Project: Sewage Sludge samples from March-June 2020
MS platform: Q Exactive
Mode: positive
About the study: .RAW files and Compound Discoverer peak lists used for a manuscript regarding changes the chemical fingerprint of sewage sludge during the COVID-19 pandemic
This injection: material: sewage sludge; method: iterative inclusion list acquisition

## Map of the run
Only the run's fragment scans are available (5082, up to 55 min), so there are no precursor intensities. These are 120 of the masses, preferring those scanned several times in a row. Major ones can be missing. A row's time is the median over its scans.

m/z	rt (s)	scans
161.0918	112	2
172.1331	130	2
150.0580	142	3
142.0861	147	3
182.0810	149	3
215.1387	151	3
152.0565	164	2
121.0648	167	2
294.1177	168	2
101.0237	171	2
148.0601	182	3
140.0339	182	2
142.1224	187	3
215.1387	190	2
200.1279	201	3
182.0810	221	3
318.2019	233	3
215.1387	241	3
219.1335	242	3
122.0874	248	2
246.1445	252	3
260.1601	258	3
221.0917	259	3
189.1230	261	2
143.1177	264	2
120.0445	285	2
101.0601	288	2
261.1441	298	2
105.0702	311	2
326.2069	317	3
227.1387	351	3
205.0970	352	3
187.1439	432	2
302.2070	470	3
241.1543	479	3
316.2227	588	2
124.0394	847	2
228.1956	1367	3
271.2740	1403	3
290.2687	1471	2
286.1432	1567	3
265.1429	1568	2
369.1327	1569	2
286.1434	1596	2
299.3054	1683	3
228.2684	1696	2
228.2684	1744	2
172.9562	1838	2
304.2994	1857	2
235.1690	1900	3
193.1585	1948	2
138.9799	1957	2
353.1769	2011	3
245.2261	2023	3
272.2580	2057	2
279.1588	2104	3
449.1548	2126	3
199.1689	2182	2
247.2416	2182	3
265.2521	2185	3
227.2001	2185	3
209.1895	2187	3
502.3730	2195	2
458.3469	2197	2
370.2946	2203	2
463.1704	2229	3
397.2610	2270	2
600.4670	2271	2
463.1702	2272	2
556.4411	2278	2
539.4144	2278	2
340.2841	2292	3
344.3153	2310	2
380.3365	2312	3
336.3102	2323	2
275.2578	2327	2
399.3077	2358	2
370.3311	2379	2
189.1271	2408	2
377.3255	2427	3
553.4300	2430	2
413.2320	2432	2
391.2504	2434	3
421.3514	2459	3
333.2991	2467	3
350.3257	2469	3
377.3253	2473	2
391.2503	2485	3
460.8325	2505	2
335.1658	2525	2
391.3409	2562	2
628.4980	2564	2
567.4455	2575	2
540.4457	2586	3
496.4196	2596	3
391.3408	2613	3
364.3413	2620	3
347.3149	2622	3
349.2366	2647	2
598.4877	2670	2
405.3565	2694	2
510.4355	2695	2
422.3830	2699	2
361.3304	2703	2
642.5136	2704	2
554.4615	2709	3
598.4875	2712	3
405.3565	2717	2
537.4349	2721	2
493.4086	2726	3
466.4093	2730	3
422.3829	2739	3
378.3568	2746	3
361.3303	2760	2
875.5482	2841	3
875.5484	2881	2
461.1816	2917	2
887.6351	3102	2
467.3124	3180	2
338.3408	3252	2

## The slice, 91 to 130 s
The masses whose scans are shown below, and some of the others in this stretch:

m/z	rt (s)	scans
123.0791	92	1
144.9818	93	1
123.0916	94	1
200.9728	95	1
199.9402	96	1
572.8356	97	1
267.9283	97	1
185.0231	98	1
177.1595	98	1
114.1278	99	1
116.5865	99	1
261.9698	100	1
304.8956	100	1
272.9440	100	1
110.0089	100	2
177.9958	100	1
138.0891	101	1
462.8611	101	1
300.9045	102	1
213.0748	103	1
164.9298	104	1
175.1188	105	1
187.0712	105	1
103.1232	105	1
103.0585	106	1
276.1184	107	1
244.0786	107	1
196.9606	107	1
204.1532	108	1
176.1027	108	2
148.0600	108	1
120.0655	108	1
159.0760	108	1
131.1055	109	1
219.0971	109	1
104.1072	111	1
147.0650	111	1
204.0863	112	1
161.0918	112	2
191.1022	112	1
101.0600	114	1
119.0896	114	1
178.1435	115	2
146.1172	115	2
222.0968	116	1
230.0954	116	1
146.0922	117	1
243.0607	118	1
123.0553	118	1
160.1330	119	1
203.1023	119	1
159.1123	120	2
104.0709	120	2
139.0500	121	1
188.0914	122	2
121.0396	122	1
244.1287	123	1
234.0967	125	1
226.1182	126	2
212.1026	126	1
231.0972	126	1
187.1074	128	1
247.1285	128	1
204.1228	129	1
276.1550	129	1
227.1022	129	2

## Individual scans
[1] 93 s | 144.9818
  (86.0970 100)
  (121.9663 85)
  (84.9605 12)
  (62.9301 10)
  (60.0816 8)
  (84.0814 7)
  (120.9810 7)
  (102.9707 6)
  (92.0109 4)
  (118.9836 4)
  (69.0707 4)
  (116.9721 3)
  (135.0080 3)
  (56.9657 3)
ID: Likely inorganic or metal-containing ion. A better scan would help confirm this.

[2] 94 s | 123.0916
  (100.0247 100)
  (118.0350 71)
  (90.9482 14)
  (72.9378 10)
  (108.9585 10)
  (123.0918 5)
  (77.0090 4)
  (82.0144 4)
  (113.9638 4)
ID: Ion formula probably C7H11N2+. The call may need more than this one scan. Some main peaks are unassigned, so the spectrum may be mixed.

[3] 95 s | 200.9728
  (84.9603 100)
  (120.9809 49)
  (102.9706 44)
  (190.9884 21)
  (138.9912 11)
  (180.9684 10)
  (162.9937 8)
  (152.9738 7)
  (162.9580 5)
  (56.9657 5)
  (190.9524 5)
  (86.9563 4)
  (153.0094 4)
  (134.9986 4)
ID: Likely inorganic or metal-containing ion.

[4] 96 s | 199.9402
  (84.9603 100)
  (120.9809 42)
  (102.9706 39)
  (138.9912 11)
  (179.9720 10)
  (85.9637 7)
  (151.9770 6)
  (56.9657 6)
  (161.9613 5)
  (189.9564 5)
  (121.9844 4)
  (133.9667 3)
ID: Likely inorganic or metal-containing ion.

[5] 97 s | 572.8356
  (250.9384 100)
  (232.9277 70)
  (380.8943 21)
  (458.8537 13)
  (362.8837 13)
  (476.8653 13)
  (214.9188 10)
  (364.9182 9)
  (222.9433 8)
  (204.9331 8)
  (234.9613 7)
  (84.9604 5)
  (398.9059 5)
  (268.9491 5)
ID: Likely inorganic or metal-containing ion.

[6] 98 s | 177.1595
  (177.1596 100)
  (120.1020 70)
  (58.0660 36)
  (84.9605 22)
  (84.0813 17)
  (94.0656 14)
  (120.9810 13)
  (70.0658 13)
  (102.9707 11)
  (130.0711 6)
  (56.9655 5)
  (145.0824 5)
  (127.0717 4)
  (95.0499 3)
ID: Ion formula probably C8H21N2O2+.
Peaks: 58.0660 C3H8N+; 70.0658 C4H8N+; 84.0813 C5H10N+; 94.0656 C6H8N+; 95.0499 C6H7O+; 120.1020 C5H14NO2+ (C3H7N lost); 177.1596 C8H21N2O2+ (precursor)
Chance of each structure: 3-aminopropyl-bis(2-hydroxyethyl)-methylazanium, C[N+](CCO)(CCO)CCCN as [M]+ 0.07; 3-[2-(3-aminopropoxy)ethoxy]propan-1-amine, NCCCOCCOCCCN as [M+H]+ 0.04; not listed 0.89

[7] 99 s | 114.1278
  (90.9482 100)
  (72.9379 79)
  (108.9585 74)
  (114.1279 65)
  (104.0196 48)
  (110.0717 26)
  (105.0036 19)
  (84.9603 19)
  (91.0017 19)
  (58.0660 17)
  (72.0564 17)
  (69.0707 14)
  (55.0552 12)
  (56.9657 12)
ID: Ion formula probably C7H16N+. The call may need more than this one scan. Some main peaks are unassigned, so the spectrum may be mixed.

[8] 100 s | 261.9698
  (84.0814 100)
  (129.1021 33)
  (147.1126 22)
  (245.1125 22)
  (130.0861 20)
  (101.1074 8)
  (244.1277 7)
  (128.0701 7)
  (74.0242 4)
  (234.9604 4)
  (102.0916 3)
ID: Unassigned.

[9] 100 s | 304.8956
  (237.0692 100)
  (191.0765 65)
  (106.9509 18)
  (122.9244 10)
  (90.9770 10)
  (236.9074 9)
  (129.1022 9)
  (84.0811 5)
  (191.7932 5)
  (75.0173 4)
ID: Low-mass fragments fit 84.0811 C5H10N+.

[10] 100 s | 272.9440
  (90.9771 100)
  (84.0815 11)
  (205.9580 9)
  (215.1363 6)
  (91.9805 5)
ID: Likely inorganic or metal-containing ion.

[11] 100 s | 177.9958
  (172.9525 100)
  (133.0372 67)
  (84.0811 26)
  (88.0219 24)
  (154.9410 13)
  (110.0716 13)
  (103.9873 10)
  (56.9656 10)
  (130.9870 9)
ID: Unknown.

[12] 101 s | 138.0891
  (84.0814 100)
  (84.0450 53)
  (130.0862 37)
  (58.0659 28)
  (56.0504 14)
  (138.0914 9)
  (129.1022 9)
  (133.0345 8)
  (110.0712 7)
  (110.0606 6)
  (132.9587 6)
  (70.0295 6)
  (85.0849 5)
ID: Ion formula probably C8H12NO+.
Peaks: 56.0504 C3H6N+ (C5H6O lost); 58.0659 C3H8N+ (C5H4O lost); 70.0295 C3H4NO+ (C5H8 lost); 84.0450 C4H6NO+ (C4H6 lost); 84.0814 C5H10N+ (C3H2O lost); 110.0606 C6H8NO+ (C2H4 lost); 138.0914 C8H12NO+ (precursor)

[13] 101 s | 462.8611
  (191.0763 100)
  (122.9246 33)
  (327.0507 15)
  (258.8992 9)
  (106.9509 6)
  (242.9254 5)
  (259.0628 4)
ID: Likely salt cluster ion: C6O6F9Na2K2+.

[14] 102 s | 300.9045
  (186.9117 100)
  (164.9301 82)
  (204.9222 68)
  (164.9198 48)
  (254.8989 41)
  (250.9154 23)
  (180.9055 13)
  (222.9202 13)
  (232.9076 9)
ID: Likely inorganic or metal-containing ion.

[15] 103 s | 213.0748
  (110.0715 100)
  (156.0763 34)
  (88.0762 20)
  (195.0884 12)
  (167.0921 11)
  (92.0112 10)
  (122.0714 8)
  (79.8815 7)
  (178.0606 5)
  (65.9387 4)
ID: Low-mass fragments fit 122.0714 C6H8N3+, 110.0715 C5H8N3+. Possible markers: 110.0715 (histidine immonium).

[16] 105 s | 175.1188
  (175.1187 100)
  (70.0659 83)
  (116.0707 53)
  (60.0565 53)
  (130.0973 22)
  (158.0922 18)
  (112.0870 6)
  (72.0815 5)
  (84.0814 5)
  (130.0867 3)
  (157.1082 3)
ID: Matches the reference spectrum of Arginine. Formula C6H14N4O2, ion [M+H]+, structure N=C(N)NCCCC(N)C(=O)O. A positional isomer or stereoisomer could give the same spectrum.
Peaks: 70.0659 C4H8N+; 72.0815 C4H10N+; 112.0870 C5H10N3+ (CH5NO2 lost); 116.0707 C5H10NO2+ (*CCCC(N)C(=O)O); 130.0973 C5H12N3O+ (CH3NO lost); 157.1082 C6H13N4O+ (H2O lost); 158.0922 C6H12N3O2+ (NH3 lost); 175.1187 C6H15N4O2+ (precursor)

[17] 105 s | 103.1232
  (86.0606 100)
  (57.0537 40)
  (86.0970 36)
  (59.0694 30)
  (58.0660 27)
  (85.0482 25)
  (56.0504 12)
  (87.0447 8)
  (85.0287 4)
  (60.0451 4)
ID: Mass differences fit NH3 to 86.0970, C2H7N to 58.0660. Low-mass fragments fit 86.0970 C5H12N+. Possible markers: 86.0970 (leucine or isoleucine immonium).

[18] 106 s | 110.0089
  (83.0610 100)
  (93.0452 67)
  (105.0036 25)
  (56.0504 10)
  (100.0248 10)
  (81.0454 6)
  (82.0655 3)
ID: Likely magnesium adduct ion: MgC3H4NO2+. A better scan would help confirm this.

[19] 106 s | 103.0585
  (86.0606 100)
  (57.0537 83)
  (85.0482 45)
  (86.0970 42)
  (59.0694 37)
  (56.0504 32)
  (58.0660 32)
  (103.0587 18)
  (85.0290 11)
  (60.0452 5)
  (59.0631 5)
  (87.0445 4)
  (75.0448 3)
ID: Mass differences fit H2O to 85.0482, CO2 to 59.0694, CH2O2 to 57.0537.

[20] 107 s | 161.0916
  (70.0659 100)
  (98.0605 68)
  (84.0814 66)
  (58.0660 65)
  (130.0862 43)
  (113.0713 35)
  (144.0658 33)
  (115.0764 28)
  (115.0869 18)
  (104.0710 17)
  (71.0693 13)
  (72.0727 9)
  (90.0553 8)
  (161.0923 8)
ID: Likely formula C6H12N2O3 ([M+H]+, ion C6H13N2O3+). Class: Carboxylic acids and derivatives.
Peaks: 58.0660 C3H8N+; 70.0659 C4H8N+ (C2H5NO3 lost); 84.0814 C5H10N+ (CH3NO3 lost); 90.0553 C3H8NO2+ (C3H5NO lost); 98.0605 C5H8NO+ (CH5NO2 lost); 104.0710 C4H10NO2+ (C2H3NO lost); 113.0713 C5H9N2O+ (CH4O2 lost); 115.0869 C5H11N2O+ (CH2O2 lost); 144.0658 C6H10NO3+ (NH3 lost); 161.0923 C6H13N2O3+ (precursor)

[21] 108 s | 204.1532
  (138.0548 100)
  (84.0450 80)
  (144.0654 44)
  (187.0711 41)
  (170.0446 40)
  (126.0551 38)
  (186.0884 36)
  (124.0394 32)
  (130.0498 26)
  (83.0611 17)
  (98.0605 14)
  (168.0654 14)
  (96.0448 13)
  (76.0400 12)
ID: No annotation.

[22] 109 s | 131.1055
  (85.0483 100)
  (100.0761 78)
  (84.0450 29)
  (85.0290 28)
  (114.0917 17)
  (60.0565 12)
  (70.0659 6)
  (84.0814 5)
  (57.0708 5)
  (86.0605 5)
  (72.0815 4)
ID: Low-mass fragments fit 100.0761 C5H10NO+, 84.0814 C5H10N+.

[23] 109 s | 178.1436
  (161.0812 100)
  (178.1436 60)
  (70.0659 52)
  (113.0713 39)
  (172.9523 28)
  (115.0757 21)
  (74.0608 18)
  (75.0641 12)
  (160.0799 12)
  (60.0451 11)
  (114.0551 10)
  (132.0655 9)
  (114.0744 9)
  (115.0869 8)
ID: Composition C8H20NO3+; not identified further. A better scan would help confirm this.

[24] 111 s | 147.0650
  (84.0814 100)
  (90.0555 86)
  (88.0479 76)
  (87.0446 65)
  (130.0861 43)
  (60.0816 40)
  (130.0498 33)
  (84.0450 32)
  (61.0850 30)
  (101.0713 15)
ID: Mass differences fit C2H4O2 to 87.0446. Low-mass fragments fit 101.0713 C4H9N2O+, 90.0555 C3H8NO2+, 87.0446 C4H7O2+, 84.0814 C5H10N+, 84.0450 C4H6NO+. Possible markers: 84.0814 (lysine or pipecolate immonium), 84.0450 (glutamate or glutamine fragment).

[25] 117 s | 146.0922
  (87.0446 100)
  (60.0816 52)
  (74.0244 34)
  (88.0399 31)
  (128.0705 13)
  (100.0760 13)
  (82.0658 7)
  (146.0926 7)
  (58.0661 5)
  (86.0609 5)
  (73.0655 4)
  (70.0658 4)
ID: Likely formula C5H11N3O2 ([M+H]+, ion C5H12N3O2+).
Peaks: 58.0661 C3H8N+ (C2H4N2O2 lost); 60.0816 C3H10N+ (C2H2N2O2 lost); 73.0655 C4H9O+ (CH3N3O lost); 74.0244 C2H4NO2+ (C3H8N2 lost); 86.0609 C4H8NO+ (CH4N2O lost); 87.0446 C4H7O2+ (CH5N3 lost); 88.0399 C3H6NO2+ (C2H6N2 lost); 146.0926 C5H12N3O2+ (precursor)
Chance of each structure for C5H11N3O2 [M+H]+: 4-guanidinobutanoic acid, NC(N)=NCCCC(=O)O 0.24; 4-(hydrazinylmethylideneamino)butanoic acid, NN=CNCCCC(=O)O 0.06; not listed 0.70

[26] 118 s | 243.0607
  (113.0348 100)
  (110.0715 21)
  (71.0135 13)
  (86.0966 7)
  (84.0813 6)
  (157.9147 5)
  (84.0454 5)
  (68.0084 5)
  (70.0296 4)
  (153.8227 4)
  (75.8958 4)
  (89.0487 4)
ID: Likely formula C9H10N2O6 ([M+H]+, ion C9H11N2O6+).
Peaks: 70.0296 C3H4NO+; 71.0135 C3H3O2+; 84.0454 C4H6NO+; 113.0348 C4H5N2O2+
Chance of each structure for C9H10N2O6 [M+H]+: uridine-5'-aldehyde, O=CC1OC(n2ccc(=O)[nH]c2=O)C(O)C1O 0.36; O=c1ccn(C2OC3C(O)C3(O)C2O)c(=O)[nH]1 0.06; not listed 0.58

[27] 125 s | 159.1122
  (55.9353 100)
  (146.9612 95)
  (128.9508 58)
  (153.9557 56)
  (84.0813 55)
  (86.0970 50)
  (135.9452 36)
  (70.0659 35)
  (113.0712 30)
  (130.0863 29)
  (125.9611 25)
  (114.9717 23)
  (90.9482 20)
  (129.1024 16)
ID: Ion formula probably C7H15N2O2+. A better scan would help confirm this. Some main peaks are unassigned, so the spectrum may be mixed.

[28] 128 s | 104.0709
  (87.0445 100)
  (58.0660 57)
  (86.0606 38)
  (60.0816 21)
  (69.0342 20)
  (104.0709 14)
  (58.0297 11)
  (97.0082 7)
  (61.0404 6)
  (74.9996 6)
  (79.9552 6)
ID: Likely gamma-Aminobutyric acid, NCCCC(=O)O (C4H9NO2, [M+H]+).
Peaks: 58.0297 C2H4NO+ (C2H6O lost); 58.0660 C3H8N+ (CH2O2 lost); 60.0816 C3H10N+ (CO2 lost); 69.0342 C4H5O+ (H2O + NH3 lost); 86.0606 C4H8NO+ (H2O lost); 87.0445 C4H7O2+ (NH3 lost); 104.0709 C4H10NO2+ (precursor)
Chance of each structure for C4H9NO2 [M+H]+: gamma-Aminobutyric acid, NCCCC(=O)O 0.71; not listed 0.29

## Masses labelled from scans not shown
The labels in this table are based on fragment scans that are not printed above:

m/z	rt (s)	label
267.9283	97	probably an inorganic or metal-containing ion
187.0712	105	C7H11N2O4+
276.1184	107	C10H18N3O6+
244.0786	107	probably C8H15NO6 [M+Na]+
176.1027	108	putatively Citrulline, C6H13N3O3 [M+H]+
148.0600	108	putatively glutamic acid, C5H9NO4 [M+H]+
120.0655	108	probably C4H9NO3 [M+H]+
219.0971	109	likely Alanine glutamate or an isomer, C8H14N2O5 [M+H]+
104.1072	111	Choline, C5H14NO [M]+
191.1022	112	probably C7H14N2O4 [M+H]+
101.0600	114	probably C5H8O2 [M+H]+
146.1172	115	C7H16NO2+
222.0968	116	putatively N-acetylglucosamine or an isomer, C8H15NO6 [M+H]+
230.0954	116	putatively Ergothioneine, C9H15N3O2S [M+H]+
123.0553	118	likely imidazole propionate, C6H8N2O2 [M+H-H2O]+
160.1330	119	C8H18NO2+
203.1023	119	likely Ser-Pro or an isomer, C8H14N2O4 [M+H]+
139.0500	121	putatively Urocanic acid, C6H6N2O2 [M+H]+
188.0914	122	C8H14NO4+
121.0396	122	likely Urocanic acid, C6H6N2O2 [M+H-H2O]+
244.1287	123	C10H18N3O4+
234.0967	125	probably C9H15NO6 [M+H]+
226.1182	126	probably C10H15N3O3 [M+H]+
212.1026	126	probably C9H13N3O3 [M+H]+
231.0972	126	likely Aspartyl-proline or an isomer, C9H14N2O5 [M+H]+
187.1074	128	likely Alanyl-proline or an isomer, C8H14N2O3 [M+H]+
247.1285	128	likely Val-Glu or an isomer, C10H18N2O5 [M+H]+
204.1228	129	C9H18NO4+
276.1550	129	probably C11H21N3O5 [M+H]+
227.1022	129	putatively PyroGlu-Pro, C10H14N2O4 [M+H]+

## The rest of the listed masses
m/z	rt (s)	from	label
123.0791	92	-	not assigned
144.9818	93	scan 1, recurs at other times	probably an inorganic or metal-containing ion (perhaps background, or a peak's tail)
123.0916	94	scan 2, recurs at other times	tentatively C7H11N2+ (the spectrum may be mixed) (perhaps background, or a peak's tail)
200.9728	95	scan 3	probably an inorganic or metal-containing ion
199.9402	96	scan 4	probably an inorganic or metal-containing ion
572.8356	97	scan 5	probably an inorganic or metal-containing ion
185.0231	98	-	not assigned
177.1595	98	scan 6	tentatively C8H21N2O2+
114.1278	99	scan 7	tentatively C7H16N+ (the spectrum may be mixed)
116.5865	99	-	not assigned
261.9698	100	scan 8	not assigned
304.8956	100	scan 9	not assigned
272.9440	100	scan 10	probably an inorganic or metal-containing ion
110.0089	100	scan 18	probably a magnesium adduct ion
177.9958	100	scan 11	not assigned
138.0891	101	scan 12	tentatively C8H12NO+
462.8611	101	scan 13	probably a salt cluster ion
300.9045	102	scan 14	probably an inorganic or metal-containing ion
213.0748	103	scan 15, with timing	probably [M+K]+ of the molecule that gives 175.1188 (putatively Arginine)
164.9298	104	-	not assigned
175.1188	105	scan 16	putatively Arginine, C6H14N4O2 [M+H]+
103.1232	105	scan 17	not assigned
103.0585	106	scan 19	not assigned
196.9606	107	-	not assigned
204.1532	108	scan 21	not assigned
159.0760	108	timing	probably [M+H-NH3]+ of the molecule that gives 176.1027 (putatively Citrulline)
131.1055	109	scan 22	not assigned
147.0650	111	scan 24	not assigned
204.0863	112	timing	probably [M+H-H2O]+ of the molecule that gives 222.0968 (putatively N-acetylglucosamine or an isomer)
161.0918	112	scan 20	probably C6H12N2O3 [M+H]+
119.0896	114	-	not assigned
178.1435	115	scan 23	probably C8H20NO3+
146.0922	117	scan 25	probably C5H11N3O2 [M+H]+
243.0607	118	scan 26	probably C9H10N2O6 [M+H]+
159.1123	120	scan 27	tentatively C7H15N2O2+ (the spectrum may be mixed)
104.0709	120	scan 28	likely gamma-Aminobutyric acid, C4H9NO2 [M+H]+

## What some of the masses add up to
- At 105 s, 2 masses probably come from one molecule, putatively Arginine (C6H14N4O2): 175.1188 [M+H]+ and 213.0748 [M+K]+.
- At 108 s, 2 masses probably come from one molecule, putatively Citrulline (C6H13N3O3): 176.1027 [M+H]+ and 159.0760 [M+H-NH3]+.
- At 116 s, 2 masses probably come from one molecule, putatively N-acetylglucosamine or an isomer (C8H15NO6): 222.0968 [M+H]+ and 204.0863 [M+H-H2O]+.